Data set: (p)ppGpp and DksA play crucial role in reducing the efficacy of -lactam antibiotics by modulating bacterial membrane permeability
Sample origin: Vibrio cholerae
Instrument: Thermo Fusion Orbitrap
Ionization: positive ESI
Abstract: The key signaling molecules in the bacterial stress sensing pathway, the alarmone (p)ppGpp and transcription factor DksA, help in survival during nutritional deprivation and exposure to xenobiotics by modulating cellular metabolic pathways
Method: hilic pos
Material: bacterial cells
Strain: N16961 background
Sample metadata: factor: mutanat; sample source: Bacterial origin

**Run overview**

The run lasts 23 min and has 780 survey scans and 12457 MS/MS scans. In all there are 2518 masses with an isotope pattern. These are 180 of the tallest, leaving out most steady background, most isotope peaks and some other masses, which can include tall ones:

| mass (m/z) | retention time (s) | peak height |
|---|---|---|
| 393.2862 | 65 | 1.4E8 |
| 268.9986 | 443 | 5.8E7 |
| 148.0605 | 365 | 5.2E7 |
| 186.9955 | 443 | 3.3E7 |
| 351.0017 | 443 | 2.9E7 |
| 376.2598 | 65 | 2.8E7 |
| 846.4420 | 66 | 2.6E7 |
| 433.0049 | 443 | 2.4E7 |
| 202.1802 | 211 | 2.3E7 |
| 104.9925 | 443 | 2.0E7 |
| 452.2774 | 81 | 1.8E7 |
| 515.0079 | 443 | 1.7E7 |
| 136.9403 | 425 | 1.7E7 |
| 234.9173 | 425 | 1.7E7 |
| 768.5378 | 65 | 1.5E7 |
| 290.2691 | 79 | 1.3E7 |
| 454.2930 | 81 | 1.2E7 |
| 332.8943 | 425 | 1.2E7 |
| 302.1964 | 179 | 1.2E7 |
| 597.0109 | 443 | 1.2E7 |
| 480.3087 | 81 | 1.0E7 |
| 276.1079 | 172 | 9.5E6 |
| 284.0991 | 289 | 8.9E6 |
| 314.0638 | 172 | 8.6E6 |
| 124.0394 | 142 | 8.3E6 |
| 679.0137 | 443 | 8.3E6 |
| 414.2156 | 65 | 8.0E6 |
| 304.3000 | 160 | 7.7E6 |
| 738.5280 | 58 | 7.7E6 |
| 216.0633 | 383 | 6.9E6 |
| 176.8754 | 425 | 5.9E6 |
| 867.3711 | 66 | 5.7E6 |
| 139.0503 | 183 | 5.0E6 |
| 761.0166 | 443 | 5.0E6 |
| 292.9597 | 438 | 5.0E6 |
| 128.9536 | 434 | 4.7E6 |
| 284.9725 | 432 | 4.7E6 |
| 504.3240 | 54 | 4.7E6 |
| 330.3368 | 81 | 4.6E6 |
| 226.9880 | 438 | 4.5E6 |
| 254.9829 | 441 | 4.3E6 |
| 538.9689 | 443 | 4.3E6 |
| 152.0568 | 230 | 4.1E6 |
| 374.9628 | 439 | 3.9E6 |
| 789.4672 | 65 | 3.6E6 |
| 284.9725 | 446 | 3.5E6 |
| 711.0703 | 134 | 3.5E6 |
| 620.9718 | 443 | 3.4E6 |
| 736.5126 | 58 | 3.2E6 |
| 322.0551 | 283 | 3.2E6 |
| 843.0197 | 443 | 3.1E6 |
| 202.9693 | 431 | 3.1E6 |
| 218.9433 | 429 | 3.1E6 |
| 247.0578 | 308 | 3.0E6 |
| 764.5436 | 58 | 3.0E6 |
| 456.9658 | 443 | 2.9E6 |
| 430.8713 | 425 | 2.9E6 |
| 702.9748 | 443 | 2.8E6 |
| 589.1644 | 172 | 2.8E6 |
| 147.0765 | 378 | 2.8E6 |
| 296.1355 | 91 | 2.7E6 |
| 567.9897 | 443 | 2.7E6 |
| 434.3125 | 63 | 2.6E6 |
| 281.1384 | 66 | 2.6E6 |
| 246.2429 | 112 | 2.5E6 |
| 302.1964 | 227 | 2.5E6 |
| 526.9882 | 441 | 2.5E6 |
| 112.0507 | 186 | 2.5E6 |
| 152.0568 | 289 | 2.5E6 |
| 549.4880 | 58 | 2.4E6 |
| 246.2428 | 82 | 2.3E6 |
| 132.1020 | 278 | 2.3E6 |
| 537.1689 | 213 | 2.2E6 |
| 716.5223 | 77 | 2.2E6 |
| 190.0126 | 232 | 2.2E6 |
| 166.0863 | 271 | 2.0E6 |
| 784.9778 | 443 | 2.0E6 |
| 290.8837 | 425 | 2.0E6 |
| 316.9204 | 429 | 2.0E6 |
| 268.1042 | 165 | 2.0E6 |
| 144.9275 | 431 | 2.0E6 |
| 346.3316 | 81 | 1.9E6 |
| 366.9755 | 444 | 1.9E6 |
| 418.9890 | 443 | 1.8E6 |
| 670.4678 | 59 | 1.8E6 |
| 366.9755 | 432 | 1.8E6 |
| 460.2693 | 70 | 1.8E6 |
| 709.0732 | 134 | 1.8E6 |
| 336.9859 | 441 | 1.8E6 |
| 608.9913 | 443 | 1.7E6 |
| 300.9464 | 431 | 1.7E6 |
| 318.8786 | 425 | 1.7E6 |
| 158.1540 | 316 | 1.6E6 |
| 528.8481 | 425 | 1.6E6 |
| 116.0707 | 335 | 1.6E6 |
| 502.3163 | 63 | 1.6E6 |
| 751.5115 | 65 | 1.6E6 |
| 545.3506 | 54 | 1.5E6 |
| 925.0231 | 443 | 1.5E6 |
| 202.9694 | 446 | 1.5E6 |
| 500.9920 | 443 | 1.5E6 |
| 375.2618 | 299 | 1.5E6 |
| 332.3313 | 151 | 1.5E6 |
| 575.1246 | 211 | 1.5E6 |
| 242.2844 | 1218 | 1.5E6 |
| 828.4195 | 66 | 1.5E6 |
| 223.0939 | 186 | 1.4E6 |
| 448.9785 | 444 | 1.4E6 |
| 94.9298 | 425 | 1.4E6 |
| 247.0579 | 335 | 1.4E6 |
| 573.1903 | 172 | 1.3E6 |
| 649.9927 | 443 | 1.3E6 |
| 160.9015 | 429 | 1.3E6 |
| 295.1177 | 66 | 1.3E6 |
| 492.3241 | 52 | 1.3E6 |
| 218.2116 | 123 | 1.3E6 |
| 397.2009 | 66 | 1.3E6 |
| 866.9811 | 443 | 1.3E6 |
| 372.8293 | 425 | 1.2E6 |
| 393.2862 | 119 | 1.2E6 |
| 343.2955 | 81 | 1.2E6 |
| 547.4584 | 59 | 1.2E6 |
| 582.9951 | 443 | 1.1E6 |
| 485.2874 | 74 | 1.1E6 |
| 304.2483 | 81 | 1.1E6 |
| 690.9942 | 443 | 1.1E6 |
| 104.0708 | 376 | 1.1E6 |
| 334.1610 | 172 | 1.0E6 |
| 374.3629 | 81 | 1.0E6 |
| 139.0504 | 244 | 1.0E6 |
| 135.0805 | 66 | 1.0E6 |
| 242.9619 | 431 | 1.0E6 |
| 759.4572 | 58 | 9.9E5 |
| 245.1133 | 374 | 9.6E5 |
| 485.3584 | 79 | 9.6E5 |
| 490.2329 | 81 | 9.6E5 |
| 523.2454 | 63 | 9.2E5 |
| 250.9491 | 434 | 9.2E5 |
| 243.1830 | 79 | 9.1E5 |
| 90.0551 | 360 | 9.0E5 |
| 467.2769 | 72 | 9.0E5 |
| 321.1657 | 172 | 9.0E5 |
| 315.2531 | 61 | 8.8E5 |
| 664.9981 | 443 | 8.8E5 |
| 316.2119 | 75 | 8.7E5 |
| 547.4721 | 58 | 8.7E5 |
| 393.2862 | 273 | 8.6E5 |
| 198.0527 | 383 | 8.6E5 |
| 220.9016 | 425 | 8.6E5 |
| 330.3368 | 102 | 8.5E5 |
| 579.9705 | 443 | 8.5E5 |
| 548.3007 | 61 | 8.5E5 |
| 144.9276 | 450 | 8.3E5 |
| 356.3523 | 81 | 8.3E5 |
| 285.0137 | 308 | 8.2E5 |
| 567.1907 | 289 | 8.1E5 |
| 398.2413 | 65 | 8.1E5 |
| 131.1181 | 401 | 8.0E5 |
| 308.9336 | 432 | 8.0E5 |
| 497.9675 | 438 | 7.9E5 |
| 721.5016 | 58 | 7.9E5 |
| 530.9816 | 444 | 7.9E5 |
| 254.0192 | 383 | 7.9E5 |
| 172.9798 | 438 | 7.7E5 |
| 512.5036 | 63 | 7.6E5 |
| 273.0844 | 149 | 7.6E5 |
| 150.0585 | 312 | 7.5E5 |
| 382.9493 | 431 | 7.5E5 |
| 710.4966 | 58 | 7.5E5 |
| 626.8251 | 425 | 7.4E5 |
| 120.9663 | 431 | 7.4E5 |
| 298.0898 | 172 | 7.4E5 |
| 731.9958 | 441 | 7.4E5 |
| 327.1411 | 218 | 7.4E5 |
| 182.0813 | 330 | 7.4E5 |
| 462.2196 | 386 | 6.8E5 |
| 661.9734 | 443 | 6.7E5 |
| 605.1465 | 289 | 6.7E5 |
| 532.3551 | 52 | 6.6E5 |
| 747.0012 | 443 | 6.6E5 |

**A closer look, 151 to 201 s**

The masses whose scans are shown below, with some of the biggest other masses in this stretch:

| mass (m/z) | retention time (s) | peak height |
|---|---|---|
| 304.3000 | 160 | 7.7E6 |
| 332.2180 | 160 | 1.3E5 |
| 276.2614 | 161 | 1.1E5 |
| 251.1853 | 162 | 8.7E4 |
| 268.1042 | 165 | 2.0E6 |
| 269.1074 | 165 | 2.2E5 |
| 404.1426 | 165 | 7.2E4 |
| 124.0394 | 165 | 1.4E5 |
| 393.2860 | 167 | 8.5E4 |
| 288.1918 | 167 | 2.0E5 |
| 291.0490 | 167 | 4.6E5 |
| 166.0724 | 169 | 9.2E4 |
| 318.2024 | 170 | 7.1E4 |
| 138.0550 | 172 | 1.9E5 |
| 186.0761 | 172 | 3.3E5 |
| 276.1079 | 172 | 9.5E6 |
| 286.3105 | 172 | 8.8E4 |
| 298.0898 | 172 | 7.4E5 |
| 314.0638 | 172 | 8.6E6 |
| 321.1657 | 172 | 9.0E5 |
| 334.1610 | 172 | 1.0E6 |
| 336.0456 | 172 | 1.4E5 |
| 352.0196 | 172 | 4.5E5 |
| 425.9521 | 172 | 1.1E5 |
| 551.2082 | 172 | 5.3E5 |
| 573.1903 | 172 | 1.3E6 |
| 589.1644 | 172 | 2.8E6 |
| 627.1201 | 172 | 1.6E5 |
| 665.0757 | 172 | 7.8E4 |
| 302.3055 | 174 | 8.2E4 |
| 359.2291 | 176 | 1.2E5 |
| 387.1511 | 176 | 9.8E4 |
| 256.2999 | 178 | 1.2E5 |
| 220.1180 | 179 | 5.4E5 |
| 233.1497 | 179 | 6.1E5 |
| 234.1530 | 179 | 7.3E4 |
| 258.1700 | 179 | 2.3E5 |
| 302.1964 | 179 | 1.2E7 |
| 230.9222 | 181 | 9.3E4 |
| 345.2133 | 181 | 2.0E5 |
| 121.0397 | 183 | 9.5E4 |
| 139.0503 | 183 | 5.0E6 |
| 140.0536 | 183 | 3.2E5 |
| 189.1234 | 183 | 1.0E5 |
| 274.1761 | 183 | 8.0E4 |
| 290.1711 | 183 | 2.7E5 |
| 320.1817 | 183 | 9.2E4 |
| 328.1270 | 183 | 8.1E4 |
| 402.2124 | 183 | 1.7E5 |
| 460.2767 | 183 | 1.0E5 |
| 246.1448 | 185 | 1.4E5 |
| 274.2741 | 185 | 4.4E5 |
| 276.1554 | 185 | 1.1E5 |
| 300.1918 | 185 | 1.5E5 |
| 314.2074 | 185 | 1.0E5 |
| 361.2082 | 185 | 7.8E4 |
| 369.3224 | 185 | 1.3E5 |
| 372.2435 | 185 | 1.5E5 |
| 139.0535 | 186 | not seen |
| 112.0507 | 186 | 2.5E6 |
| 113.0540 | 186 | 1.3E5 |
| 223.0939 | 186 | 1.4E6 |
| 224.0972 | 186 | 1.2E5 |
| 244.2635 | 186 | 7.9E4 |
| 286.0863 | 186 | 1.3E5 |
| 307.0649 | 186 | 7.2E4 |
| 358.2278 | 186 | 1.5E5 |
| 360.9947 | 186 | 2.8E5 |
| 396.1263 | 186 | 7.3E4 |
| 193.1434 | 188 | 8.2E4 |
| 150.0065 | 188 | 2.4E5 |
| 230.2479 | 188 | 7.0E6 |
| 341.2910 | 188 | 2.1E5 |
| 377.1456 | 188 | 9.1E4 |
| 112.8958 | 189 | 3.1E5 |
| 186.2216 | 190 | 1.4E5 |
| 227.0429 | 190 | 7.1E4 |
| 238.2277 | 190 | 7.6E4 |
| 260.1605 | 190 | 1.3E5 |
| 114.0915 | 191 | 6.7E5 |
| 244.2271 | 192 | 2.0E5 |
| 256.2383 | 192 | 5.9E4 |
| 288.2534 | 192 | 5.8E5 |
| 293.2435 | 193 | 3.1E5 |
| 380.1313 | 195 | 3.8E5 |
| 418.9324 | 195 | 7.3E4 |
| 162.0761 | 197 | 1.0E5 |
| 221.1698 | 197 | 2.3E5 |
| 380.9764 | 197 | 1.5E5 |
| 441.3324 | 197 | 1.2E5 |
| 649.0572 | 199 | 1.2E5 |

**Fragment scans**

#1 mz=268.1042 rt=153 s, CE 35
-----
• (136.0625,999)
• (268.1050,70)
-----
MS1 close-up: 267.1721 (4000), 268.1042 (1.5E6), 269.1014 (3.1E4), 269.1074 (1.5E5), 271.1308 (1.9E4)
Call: Likely Adenosine, Nc1ncnc2c1ncn2C1OC(CO)C(O)C1O (C10H13N5O4, [M+H]+). This scan alone may not settle the call. Confidence 0.73.
Assigned peaks: 268.1050 precursor; 136.0625 C5H6N5+ protonated adenine
Structure candidates for C10H13N5O4 [M+H]+, most likely first: 0.73 Adenosine, Nc1ncnc2c1ncn2C1OC(CO)C(O)C1O; 0.27 none of these

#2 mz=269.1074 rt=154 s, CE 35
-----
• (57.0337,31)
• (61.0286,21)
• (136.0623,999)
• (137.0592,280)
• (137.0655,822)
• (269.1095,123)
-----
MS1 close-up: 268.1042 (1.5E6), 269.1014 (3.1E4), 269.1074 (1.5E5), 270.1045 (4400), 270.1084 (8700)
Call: Likely Adenosine, Nc1ncnc2c1ncn2C1OC(CO)C(O)C1O (C10H13N5O4, [M+H]+). The selected precursor is its M+1 isotope peak. Confidence 0.73.

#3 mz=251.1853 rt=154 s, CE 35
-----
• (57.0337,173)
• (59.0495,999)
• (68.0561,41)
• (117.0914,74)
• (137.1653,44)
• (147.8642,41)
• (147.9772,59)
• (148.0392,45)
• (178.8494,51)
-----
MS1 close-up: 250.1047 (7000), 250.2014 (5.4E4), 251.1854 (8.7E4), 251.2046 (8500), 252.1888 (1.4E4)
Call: Tentatively Tetrapropylene glycol, CC(O)COC(C)COC(C)COC(C)CO or a related isomer (C12H26O5, [M+H]+). Confidence 0.51. Likely class: Organooxygen compounds.
Assigned peaks: 117.0914 C6H13O2+; 59.0495 C3H7O+; 57.0337 C3H5O+
Structure candidates for C12H26O5 [M+H]+, most likely first: 0.38 Tetrapropylene glycol, CC(O)COC(C)COC(C)COC(C)CO; 0.07 CC(O)COCC(C)OC(C)COCC(C)O; 0.06 1-[2-[2-(2-hydroxypropoxy)propoxy]propoxy]propan-2-ol, CC(O)COCC(C)OCC(C)OCC(C)O; 0.04 3-[3-[3-(3-hydroxypropoxy)propoxy]propoxy]propan-1-ol, OCCCOCCCOCCCOCCCO; 0.45 none of these

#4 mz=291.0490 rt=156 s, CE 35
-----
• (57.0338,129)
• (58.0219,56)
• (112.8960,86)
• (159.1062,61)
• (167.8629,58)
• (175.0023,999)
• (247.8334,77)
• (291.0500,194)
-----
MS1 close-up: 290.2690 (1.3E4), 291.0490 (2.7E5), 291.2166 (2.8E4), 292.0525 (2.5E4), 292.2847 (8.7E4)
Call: Ranked ion formulas (unconfirmed): C8H12N4O6P+ 0.29.

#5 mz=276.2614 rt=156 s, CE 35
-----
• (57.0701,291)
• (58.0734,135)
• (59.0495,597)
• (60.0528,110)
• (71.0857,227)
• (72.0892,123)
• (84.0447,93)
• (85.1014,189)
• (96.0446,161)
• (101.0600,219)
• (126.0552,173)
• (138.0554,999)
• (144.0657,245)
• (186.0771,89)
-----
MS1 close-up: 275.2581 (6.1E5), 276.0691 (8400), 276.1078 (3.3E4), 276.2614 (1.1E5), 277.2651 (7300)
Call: Ion formula C16H35O3+; adduct and structure open. The selected precursor is its M+1 isotope peak.

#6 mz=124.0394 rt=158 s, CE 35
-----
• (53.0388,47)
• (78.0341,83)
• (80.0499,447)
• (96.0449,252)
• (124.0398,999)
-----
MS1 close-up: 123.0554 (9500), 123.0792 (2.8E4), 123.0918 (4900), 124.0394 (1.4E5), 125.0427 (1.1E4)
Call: Likely nicotinic acid, O=C(O)c1cccnc1 or a close isomer (C6H5NO2, [M+H]+). Confidence 0.74. Likely class: Pyridines and derivatives.
Assigned peaks: 124.0398 precursor; 96.0449 C5H6NO+ loss of CO; 80.0499 C5H6N+ loss of CO2; 78.0341 C5H4N+ loss of CH2O2; 53.0388 C4H5+ loss of C2HNO2
Structure candidates for C6H5NO2 [M+H]+, most likely first: 0.48 nicotinic acid, O=C(O)c1cccnc1; 0.07 Isonicotinic acid, O=C(O)c1ccncc1; 0.03 1,4-dihydrofuro[3,4-b]pyrrol-6-one, O=C1OCc2cc[nH]c21; 0.42 none of these

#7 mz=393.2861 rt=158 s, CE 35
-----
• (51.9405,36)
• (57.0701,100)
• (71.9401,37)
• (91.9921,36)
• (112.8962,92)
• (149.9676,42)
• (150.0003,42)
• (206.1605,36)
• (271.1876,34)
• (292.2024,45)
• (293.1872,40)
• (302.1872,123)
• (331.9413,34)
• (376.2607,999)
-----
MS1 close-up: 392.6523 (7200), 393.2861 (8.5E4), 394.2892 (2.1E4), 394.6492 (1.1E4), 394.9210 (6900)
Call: [M+NH4]+ of C21H33N3O3; best candidate, uncertain: CC(C)(C)C(=O)Nc1cc(NC(=O)C(C)(C)C)cc(NC(=O)C(C)(C)C)c1. Confidence 0.55. Likely class: Benzene and substituted derivatives. This scan alone may not settle the call.
Assigned peaks: 376.2607 C21H34N3O3+ loss of NH3; 293.1872 C16H25N2O3+; 292.2024 C16H26N3O2+; 57.0701 C4H9+
Structure candidates for C21H33N3O3 [M+NH4]+, most likely first: 0.55 CC(C)(C)C(=O)Nc1cc(NC(=O)C(C)(C)C)cc(NC(=O)C(C)(C)C)c1; 0.45 none of these

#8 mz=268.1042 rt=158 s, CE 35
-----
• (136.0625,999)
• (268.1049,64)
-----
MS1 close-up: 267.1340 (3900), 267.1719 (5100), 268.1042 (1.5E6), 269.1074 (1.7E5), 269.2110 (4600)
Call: Likely Adenosine, Nc1ncnc2c1ncn2C1OC(CO)C(O)C1O (C10H13N5O4, [M+H]+). This scan alone may not settle the call. Confidence 0.73.
Assigned peaks: 268.1049 precursor; 136.0625 C5H6N5+ protonated adenine
Structure candidates for C10H13N5O4 [M+H]+, most likely first: 0.73 Adenosine, Nc1ncnc2c1ncn2C1OC(CO)C(O)C1O; 0.27 none of these

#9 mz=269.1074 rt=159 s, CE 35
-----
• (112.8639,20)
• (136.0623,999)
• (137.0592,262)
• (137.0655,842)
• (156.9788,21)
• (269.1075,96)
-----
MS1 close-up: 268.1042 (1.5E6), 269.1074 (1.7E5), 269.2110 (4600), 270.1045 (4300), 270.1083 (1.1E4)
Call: Likely Adenosine, Nc1ncnc2c1ncn2C1OC(CO)C(O)C1O (C10H13N5O4, [M+H]+). The selected precursor is its M+1 isotope peak. Confidence 0.73.

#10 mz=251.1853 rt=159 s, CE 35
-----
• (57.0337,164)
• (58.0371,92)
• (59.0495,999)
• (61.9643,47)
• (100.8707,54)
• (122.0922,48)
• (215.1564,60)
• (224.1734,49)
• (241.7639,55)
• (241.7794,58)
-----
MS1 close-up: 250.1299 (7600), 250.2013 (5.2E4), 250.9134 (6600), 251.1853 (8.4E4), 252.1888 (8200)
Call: [M+H]+ of C12H26O5; best candidate, uncertain: Tetrapropylene glycol, CC(O)COC(C)COC(C)COC(C)CO. Confidence 0.65. Likely class: Organooxygen compounds.
Assigned peaks: 59.0495 C3H7O+; 57.0337 C3H5O+
Structure candidates for C12H26O5 [M+H]+, most likely first: 0.65 Tetrapropylene glycol, CC(O)COC(C)COC(C)COC(C)CO; 0.03 CC(O)COC(C)COCC(C)OCC(C)O; 0.32 none of these

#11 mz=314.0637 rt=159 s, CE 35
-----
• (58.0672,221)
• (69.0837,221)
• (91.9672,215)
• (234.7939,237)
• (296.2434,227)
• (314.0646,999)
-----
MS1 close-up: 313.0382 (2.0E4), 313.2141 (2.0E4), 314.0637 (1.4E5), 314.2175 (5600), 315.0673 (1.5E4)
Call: Ion formula C11H17KNO7+; adduct and structure open. Another ion of the same compound would help confirm this.

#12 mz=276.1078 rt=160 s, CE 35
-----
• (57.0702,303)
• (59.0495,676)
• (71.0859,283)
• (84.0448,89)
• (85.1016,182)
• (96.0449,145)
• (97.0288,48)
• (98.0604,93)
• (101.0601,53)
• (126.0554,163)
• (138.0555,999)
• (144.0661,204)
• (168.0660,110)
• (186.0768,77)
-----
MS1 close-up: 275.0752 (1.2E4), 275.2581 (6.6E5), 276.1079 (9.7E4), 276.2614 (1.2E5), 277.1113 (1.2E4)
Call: Comes out with scan 11, and together they fit one molecule, C11H17NO7, as [M+K]+ there and [M+H]+ here. Without that clue: Likely N-Acetylmuramic Acid, CC(=O)NC1C(O)OC(CO)C(O)C1OC(C)C(=O)O (C11H19NO8, [M+H-H2O]+). Confidence 0.80. Likely class: Organooxygen compounds. The spectrum may be mixed.
Assigned peaks: 186.0768 C8H12NO4+ loss of C3H6O3; 168.0660 C8H10NO3+; 144.0661 C6H10NO3+; 138.0555 C7H8NO2+; 126.0554 C6H8NO2+; 101.0601 C5H9O2+; 98.0604 C5H8NO+; 97.0288 C5H5O2+; 96.0449 C5H6NO+; 85.1016 C6H13+; 84.0448 C4H6NO+; 71.0859 C5H11+; 59.0495 C3H7O+; 57.0702 C4H9+
Structure candidates, most likely first: 0.87 N-Acetylmuramic Acid, CC(=O)NC1C(O)OC(CO)C(O)C1OC(C)C(=O)O as [M+H-H2O]+; 0.03 CC(=O)NC1C2COC(O2)C(O)C1OC(C)C(=O)O as [M+H]+; 0.10 none of these

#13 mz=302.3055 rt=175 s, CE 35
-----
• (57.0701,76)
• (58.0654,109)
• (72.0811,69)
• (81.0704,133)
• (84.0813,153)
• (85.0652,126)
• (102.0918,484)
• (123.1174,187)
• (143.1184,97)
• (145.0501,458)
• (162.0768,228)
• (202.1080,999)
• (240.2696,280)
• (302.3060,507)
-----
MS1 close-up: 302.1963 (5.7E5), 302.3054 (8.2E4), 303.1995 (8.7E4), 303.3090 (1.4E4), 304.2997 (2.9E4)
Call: Ion formula C18H40NO2+; adduct and structure open. This scan alone may not settle the call. The spectrum may be mixed.

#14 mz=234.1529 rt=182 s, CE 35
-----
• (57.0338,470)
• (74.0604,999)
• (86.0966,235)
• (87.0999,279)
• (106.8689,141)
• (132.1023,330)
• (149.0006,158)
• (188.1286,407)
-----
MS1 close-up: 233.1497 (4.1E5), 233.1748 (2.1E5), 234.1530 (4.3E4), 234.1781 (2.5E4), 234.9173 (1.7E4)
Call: Tentatively Ile-Thr, CCC(C)C(N)C(=O)NC(C(=O)O)C(C)O or a related isomer (C10H20N2O4, [M+H]+). Confidence 0.50. Likely class: Carboxylic acids and derivatives. The selected precursor is its M+1 isotope peak. The spectrum may be mixed.

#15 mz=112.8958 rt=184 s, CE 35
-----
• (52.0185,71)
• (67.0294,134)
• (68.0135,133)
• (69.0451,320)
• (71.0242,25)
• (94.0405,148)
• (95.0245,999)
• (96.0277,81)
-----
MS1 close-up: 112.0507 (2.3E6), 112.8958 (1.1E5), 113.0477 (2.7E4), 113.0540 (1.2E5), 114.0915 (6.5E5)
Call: Not annotated. The spectrum may be mixed.

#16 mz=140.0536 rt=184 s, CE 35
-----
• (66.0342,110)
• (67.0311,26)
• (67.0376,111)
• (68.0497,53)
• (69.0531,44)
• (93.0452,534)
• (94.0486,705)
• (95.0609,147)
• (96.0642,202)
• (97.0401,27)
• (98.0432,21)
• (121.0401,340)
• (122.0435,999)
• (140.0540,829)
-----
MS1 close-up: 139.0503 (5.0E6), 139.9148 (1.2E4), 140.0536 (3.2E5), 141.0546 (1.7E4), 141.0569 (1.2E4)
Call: Ion formula C6H7N2O2+; adduct and structure open. The selected precursor is its M+1 isotope peak.

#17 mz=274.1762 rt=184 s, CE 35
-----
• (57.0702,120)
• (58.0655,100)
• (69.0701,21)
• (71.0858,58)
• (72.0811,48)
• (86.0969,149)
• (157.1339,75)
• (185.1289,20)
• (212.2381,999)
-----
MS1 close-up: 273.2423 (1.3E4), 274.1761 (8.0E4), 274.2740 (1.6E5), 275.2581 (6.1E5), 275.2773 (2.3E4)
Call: Ion formula C12H24N3O4+; adduct and structure open. Another ion of the same compound would help confirm this. The spectrum may be mixed.

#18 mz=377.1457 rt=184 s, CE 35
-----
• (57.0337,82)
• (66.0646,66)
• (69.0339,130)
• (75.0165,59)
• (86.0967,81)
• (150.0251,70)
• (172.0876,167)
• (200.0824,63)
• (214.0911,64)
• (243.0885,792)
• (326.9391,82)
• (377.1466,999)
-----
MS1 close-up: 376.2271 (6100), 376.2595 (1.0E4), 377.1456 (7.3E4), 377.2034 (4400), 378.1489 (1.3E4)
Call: Likely Riboflavin, Cc1cc2nc3c(=O)[nH]c(=O)nc-3n(CC(O)C(O)C(O)CO)c2cc1C (C17H20N4O6, [M+H]+). Confidence 0.86. Likely class: Pteridines and derivatives.
Assigned peaks: 377.1466 precursor; 243.0885 C12H11N4O2+; 200.0824 C11H10N3O+; 172.0876 C10H10N3+; 86.0967 C5H12N+; 69.0339 C4H5O+; 57.0337 C3H5O+
Structure candidates for C17H20N4O6 [M+H]+, most likely first: 0.86 Riboflavin, Cc1cc2nc3c(=O)[nH]c(=O)nc-3n(CC(O)C(O)C(O)CO)c2cc1C; 0.14 none of these

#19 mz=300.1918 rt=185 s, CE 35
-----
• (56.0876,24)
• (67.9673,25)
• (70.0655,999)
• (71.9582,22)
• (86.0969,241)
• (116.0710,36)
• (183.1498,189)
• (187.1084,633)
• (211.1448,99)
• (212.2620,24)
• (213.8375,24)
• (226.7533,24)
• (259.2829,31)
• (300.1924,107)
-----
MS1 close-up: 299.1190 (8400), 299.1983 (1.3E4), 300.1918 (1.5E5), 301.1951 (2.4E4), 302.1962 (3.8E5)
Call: Ion C14H26N3O4+, likely [M+H]+ of C14H25N3O4; structure open. Confidence 0.99.
Assigned peaks: 300.1924 precursor; 211.1448 C11H19N2O2+ loss of C3H7NO2; 187.1084 C8H15N2O3+; 183.1498 C10H19N2O+; 86.0969 C5H12N+; 70.0655 C4H8N+
Structure candidates for C14H25N3O4 [M+H]+, most likely first: 0.16 Ile-Pro-Ala, CCC(C)C(N)C(=O)N1CCCC1C(=O)NC(C)C(=O)O; 0.11 Leu-Pro-Ala, CC(C)CC(N)C(=O)N1CCCC1C(=O)NC(C)C(=O)O; 0.73 none of these

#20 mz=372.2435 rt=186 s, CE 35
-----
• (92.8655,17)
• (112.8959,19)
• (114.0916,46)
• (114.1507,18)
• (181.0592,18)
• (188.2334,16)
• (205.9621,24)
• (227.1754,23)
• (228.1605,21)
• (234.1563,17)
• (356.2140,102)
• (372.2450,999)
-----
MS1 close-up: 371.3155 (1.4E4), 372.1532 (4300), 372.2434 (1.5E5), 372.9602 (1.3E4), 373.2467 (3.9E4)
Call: Tentative composition C25H30N3+. This scan alone may not settle the call.

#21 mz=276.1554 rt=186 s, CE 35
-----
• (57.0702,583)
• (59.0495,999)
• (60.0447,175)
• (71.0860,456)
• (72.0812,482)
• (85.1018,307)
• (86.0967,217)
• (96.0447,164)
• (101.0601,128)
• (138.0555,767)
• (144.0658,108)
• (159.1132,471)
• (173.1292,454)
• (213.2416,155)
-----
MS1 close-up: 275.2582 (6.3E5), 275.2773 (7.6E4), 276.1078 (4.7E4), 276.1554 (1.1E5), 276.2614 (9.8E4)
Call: Tentative composition C11H22N3O5+. This spectrum alone may not be enough to confirm it. Confidence 0.78. The spectrum may be mixed.
Assigned peaks: 173.1292 C8H17N2O2+; 159.1132 C7H15N2O2+; 144.0658 C6H10NO3+; 138.0555 C7H8NO2+; 101.0601 C5H9O2+; 96.0447 C5H6NO+; 86.0967 C5H12N+; 85.1018 C6H13+; 72.0812 C4H10N+; 71.0860 C5H11+; 60.0447 C2H6NO+; 59.0495 C3H7O+; 57.0702 C4H9+
Structure candidates for C11H21N3O5 [M+H]+, most likely first: 0.29 Gly-Ser-Leu, CC(C)CC(NC(=O)C(CO)NC(=O)CN)C(=O)O; 0.04 Gly-Ser-Ile, CCC(C)C(NC(=O)C(CO)NC(=O)CN)C(=O)O; 0.67 none of these

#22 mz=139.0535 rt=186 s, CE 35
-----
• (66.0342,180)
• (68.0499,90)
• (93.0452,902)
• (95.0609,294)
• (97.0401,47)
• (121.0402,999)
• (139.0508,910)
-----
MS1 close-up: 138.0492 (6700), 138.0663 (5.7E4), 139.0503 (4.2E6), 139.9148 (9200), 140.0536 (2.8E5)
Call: Unassigned.

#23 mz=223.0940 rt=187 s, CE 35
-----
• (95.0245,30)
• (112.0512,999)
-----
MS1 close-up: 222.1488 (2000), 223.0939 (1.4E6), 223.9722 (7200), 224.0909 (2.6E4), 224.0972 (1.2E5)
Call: Ion formula C8H11N6O2+; adduct and structure open. Confidence 1.00. Likely class: Diazines.
Assigned peaks: 112.0512 C4H6N3O+

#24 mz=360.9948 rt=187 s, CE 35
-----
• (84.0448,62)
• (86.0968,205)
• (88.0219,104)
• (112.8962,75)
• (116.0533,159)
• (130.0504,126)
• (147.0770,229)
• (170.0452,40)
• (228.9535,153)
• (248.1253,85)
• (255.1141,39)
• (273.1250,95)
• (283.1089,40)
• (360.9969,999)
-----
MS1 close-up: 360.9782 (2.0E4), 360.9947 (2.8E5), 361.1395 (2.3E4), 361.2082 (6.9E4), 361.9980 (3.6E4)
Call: Mass differences fit C5H8O4 to 228.9535.

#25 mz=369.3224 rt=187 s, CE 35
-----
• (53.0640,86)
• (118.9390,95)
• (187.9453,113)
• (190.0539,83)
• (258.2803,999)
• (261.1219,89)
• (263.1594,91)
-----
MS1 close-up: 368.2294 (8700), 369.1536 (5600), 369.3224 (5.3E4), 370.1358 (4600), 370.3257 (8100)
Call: Ranked ion formulas (unconfirmed): C20H41N4O2+ 0.19.

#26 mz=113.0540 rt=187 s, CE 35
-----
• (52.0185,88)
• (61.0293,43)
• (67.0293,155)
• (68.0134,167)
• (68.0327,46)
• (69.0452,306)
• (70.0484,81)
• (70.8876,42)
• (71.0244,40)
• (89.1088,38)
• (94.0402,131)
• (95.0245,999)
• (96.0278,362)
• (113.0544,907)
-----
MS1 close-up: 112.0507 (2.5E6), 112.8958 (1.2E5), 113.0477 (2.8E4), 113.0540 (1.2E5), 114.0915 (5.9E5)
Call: Likely Cytosine, N=c1ccnc(O)[nH]1 (C4H5N3O, [M+H]+). Confidence 0.85. Likely class: Diazines. The selected precursor is its M+1 isotope peak. The spectrum may be mixed.

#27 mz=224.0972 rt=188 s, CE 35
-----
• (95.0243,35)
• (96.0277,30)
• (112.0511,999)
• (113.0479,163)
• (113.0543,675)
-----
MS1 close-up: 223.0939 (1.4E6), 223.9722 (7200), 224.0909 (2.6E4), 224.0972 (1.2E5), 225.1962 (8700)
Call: Ion formula C8H11N6O2+; adduct and structure open. The selected precursor is its M+1 isotope peak. Confidence 0.98.

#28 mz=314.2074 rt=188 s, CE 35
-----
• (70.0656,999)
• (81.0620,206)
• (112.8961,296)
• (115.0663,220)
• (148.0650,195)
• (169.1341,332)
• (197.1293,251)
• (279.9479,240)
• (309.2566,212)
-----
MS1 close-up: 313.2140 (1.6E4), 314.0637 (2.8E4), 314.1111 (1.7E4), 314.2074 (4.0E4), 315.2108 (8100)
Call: Tentative composition C15H28N3O4+. Confidence 0.69. The spectrum may be mixed.
Assigned peaks: 197.1293 C10H17N2O2+; 169.1341 C9H17N2O+; 70.0656 C4H8N+
Structure candidates for C15H27N3O4 [M+H]+, most likely first: 0.34 Pro-Val-Val, CC(C)C(NC(=O)C(NC(=O)C1CCCN1)C(C)C)C(=O)O; 0.06 Val-Pro-Val, CC(C)C(N)C(=O)N1CCCC1C(=O)NC(C(=O)O)C(C)C; 0.03 CCC(NC(=O)C(NC(=O)C1CCCN1)C(C)C)C(=O)OC (in silico); 0.57 none of these

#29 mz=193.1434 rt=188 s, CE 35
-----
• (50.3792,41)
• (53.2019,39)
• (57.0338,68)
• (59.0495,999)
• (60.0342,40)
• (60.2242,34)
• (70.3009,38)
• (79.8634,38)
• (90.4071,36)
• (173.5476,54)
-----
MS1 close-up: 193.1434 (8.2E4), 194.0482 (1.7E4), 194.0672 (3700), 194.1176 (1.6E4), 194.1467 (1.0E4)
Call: Ion formula C9H21O4+; adduct and structure open. Confidence 0.94.
Assigned peaks: 59.0495 C3H7O+; 57.0338 C3H5O+

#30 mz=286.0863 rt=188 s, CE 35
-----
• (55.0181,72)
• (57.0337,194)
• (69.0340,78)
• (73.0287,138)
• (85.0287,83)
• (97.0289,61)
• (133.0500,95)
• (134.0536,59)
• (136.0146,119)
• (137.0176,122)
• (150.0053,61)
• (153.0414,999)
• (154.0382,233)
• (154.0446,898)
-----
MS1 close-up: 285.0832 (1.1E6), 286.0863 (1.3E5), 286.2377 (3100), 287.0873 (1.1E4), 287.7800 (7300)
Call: Ion C10H13N4O6+, likely [M+H]+ of C10H12N4O6; structure open. The selected precursor is its M+1 isotope peak. Confidence 0.89.

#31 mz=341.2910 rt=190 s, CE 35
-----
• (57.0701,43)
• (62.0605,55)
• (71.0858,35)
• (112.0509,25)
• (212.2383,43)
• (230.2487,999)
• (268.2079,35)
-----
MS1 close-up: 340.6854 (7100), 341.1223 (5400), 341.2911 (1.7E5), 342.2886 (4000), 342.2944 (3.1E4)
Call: Ranked ion formulas (unconfirmed): C18H37N4O2+ 0.85. The first would be C18H36N4O2 as [M+H]+. If C18H37N4O2+: fragments: 230.2487 C14H32NO+, 212.2383 C14H30N+, 62.0605 C2H8NO+, 57.0701 C4H9+.

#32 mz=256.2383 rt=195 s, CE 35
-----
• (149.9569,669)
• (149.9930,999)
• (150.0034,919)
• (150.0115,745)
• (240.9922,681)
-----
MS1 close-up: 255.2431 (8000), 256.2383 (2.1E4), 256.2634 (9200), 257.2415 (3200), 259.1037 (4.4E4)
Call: Tentative composition C14H30N3O+. Another ion of the same compound would help confirm this. Much of the strong signal is not assigned to this ion.

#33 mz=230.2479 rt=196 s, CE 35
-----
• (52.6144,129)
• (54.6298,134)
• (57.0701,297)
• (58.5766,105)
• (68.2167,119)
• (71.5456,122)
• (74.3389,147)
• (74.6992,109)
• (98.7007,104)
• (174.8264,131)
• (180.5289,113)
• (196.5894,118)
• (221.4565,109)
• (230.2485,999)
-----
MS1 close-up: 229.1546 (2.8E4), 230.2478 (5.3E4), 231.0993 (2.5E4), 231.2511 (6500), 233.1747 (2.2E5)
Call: Ion formula C14H32NO+; adduct and structure open. This scan alone may not settle the call. Much of the strong signal is not assigned to this ion.

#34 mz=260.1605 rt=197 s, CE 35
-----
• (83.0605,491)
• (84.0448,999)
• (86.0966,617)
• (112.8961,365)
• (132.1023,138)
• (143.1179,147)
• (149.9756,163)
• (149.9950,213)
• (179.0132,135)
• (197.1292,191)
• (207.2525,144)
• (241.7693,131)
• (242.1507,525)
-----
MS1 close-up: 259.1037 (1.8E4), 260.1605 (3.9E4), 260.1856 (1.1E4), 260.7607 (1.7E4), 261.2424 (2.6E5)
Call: Ion C11H22N3O4+, likely [M+H]+ of C11H21N3O4; structure open. Confidence 0.95. Likely class: Carboxylic acids and derivatives.
Assigned peaks: 242.1507 C11H20N3O3+ loss of H2O; 197.1292 C10H17N2O2+ loss of CH5NO2; 143.1179 C7H15N2O+; 132.1023 C6H14NO2+; 86.0966 C5H12N+; 84.0448 C4H6NO+; 83.0605 C4H7N2+
Structure candidates for C11H21N3O4 [M+H]+, most likely first: 0.08 Gln-Leu, CC(C)CC(NC(=O)C(N)CCC(N)=O)C(=O)O; 0.03 Gln-Ile, CCC(C)C(NC(=O)C(N)CCC(N)=O)C(=O)O; 0.89 none of these

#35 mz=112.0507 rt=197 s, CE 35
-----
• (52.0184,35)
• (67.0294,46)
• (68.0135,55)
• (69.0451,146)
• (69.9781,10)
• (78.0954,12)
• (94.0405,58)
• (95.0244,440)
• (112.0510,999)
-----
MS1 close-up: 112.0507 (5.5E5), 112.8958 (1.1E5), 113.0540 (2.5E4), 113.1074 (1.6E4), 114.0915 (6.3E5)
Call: Comes out with scan 23, whose fragments include this mass, so it may be a piece formed before the scan. From this scan alone: [M+H]+, C4H5N3O, N=c1ccnc(O)[nH]1, Cytosine [level 2]. Belongs to Organoheterocyclic compounds > Diazines.
Assigned peaks: 112.0510 precursor; 95.0244 C4H3N2O+ loss of NH3; 94.0405 C4H4N3+ loss of H2O; 69.0451 C3H5N2+ loss of HNCO; 68.0135 C3H2NO+ loss of CH4N2; 67.0294 C3H3N2+ loss of CH3NO; 52.0184 C3H2N+ loss of CH4N2O

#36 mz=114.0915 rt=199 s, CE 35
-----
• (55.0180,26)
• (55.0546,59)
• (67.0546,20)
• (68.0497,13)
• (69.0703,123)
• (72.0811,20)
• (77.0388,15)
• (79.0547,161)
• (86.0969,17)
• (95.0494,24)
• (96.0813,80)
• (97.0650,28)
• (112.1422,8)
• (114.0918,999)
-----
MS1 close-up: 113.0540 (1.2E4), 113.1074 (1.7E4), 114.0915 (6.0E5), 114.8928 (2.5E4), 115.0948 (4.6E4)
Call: Ion formula C6H12NO+; adduct and structure open. Confidence 1.00.
Assigned peaks: 114.0918 precursor; 97.0650 C6H9O+ loss of NH3; 96.0813 C6H10N+ loss of H2O; 86.0969 C5H12N+ loss of CO; 79.0547 C6H7+ loss of H2O + NH3; 72.0811 C4H10N+ loss of C2H2O; 69.0703 C5H9+ loss of CH3NO; 68.0497 C4H6N+ loss of C2H6O; 67.0546 C5H7+ loss of CH5NO; 55.0546 C4H7+ loss of C2H5NO; 55.0180 C3H3O+ loss of C3H9N

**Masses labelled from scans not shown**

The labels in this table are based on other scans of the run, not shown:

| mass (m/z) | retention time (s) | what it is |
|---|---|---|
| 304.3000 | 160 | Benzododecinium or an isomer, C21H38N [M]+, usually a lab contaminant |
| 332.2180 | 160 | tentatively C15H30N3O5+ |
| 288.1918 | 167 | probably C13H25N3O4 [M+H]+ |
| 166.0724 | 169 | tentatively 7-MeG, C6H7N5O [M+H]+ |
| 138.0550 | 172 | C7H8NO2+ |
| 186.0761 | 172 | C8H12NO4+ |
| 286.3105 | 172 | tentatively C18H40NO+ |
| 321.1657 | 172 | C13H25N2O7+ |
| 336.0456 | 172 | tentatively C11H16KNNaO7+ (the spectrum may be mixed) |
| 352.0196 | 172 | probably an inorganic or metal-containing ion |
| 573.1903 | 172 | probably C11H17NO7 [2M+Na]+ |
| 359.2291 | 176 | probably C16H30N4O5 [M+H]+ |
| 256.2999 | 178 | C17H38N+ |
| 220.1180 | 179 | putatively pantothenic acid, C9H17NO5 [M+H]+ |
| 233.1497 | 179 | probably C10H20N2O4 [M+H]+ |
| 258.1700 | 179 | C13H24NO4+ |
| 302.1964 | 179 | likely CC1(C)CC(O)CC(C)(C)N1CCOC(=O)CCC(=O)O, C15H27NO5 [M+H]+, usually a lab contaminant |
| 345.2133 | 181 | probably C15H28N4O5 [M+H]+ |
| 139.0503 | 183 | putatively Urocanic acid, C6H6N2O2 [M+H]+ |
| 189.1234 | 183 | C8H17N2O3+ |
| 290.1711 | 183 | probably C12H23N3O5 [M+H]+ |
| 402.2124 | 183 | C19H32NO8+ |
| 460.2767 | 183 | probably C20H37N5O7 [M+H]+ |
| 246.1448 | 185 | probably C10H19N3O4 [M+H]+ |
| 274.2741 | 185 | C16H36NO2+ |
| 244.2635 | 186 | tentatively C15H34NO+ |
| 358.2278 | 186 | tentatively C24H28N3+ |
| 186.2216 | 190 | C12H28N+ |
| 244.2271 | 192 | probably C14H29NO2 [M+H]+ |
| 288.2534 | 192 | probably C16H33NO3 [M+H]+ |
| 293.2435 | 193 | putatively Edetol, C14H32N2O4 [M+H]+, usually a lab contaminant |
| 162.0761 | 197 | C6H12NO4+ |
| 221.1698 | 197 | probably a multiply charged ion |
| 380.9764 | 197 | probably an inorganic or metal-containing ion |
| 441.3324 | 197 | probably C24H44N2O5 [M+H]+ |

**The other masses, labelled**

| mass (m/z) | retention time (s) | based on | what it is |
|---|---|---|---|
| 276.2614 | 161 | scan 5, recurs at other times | perhaps an isotope peak of C16H35O3+ (perhaps background, or a peak's tail) |
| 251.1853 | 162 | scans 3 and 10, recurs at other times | tentatively Tetrapropylene glycol or an isomer, C12H26O5 [M+H]+, usually a lab contaminant (perhaps background, or a peak's tail) |
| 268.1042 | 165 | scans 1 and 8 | likely Adenosine, C10H13N5O4 [M+H]+ |
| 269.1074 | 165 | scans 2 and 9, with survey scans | probably an isotope peak of 268.1042 |
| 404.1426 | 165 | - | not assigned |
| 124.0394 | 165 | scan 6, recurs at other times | likely nicotinic acid or an isomer, C6H5NO2 [M+H]+ (perhaps background, or a peak's tail) |
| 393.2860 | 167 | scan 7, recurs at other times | tentatively CC(C)(C)C(=O)Nc1cc(NC(=O)C(C)(C)C)cc(NC(=O)C(C)(C)C)c1, C21H33N3O3 [M+NH4]+, usually a lab contaminant (perhaps background, or a peak's tail) |
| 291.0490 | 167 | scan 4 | not assigned |
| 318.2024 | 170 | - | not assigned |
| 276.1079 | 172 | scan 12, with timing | likely N-Acetylmuramic Acid, C11H19NO8 [M+H-H2O]+ (the spectrum may be mixed), though it may just be [M+H]+ of the molecule that gives 573.1903 (C11H17NO7) |
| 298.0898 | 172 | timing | probably [M+Na]+ of the molecule that gives 573.1903 (C11H17NO7) |
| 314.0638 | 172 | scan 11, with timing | probably [M+K]+ of the molecule that gives 573.1903 (C11H17NO7) |
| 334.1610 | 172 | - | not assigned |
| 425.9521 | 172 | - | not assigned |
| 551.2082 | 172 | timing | probably [2M+H]+ of the molecule that gives 573.1903 (C11H17NO7) |
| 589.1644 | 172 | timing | probably [2M+K]+ of the molecule that gives 573.1903 (C11H17NO7) |
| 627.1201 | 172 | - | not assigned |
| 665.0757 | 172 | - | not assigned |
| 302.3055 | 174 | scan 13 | probably C18H40NO2+ (the spectrum may be mixed) |
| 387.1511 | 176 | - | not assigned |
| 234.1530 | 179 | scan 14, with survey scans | probably an isotope peak of 233.1497 |
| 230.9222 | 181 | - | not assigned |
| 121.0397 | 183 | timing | probably [M+H-H2O]+ of the molecule that gives 139.0503 (putatively Urocanic acid) |
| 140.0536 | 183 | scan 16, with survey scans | probably an isotope peak of 139.0503 |
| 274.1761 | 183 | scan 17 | probably C12H24N3O4+ (the spectrum may be mixed) |
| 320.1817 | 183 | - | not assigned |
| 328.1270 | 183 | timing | probably [M+K]+ of the molecule that gives 290.1711 (C12H23N3O5) |
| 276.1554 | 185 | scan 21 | tentatively C11H22N3O5+ (the spectrum may be mixed) |
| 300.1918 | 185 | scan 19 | probably C14H25N3O4 [M+H]+ |
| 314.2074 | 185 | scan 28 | tentatively C15H28N3O4+ (the spectrum may be mixed) |
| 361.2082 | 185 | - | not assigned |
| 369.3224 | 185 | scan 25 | not assigned |
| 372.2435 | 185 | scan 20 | tentatively C25H30N3+ |
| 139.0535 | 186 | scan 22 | not assigned |
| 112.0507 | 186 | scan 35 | putatively Cytosine, C4H5N3O [M+H]+ |
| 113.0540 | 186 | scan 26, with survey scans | probably an isotope peak of 112.0507 |
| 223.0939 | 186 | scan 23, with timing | probably [2M+H]+ of the molecule that gives 112.0507 (putatively Cytosine) |
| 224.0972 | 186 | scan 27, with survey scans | probably an isotope peak of 223.0939 |
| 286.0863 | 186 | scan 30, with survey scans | probably an isotope peak of 285.0831 |
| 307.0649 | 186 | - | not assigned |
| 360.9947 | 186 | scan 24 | not assigned |
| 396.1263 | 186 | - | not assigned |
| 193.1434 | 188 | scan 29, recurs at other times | C9H21O4+ (perhaps background, or a peak's tail) |
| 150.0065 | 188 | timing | probably [M+K]+ of the molecule that gives 112.0507 (putatively Cytosine) |
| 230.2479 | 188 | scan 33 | probably C14H32NO+ (the spectrum may be mixed) |
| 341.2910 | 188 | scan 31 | not assigned |
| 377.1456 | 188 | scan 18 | likely Riboflavin, C17H20N4O6 [M+H]+ |
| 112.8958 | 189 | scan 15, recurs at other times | not assigned (perhaps background, or a peak's tail) |
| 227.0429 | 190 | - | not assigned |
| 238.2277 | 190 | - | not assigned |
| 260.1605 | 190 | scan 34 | probably C11H21N3O4 [M+H]+ |
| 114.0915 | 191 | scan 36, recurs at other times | C6H12NO+ (perhaps background, or a peak's tail) |
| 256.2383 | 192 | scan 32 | tentatively C14H30N3O+ (the spectrum may be mixed) |
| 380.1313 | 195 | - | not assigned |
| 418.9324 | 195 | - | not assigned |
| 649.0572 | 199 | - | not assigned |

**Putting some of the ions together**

- At 172 s, 5 masses probably come from one molecule, C11H17NO7: 573.1903 [2M+Na]+, 298.0898 [M+Na]+, 314.0638 [M+K]+, 551.2082 [2M+H]+ and 589.1644 [2M+K]+.
- At 183 s, 2 masses probably come from one molecule, putatively Urocanic acid (C6H6N2O2): 139.0503 [M+H]+ and 121.0397 [M+H-H2O]+.
- At 183 s, 2 masses probably come from one molecule, C12H23N3O5: 290.1711 [M+H]+ and 328.1270 [M+K]+.
- At 186 s, 3 masses probably come from one molecule, putatively Cytosine (C4H5N3O): 112.0507 [M+H]+, 150.0065 [M+K]+ and 223.0939 [2M+H]+.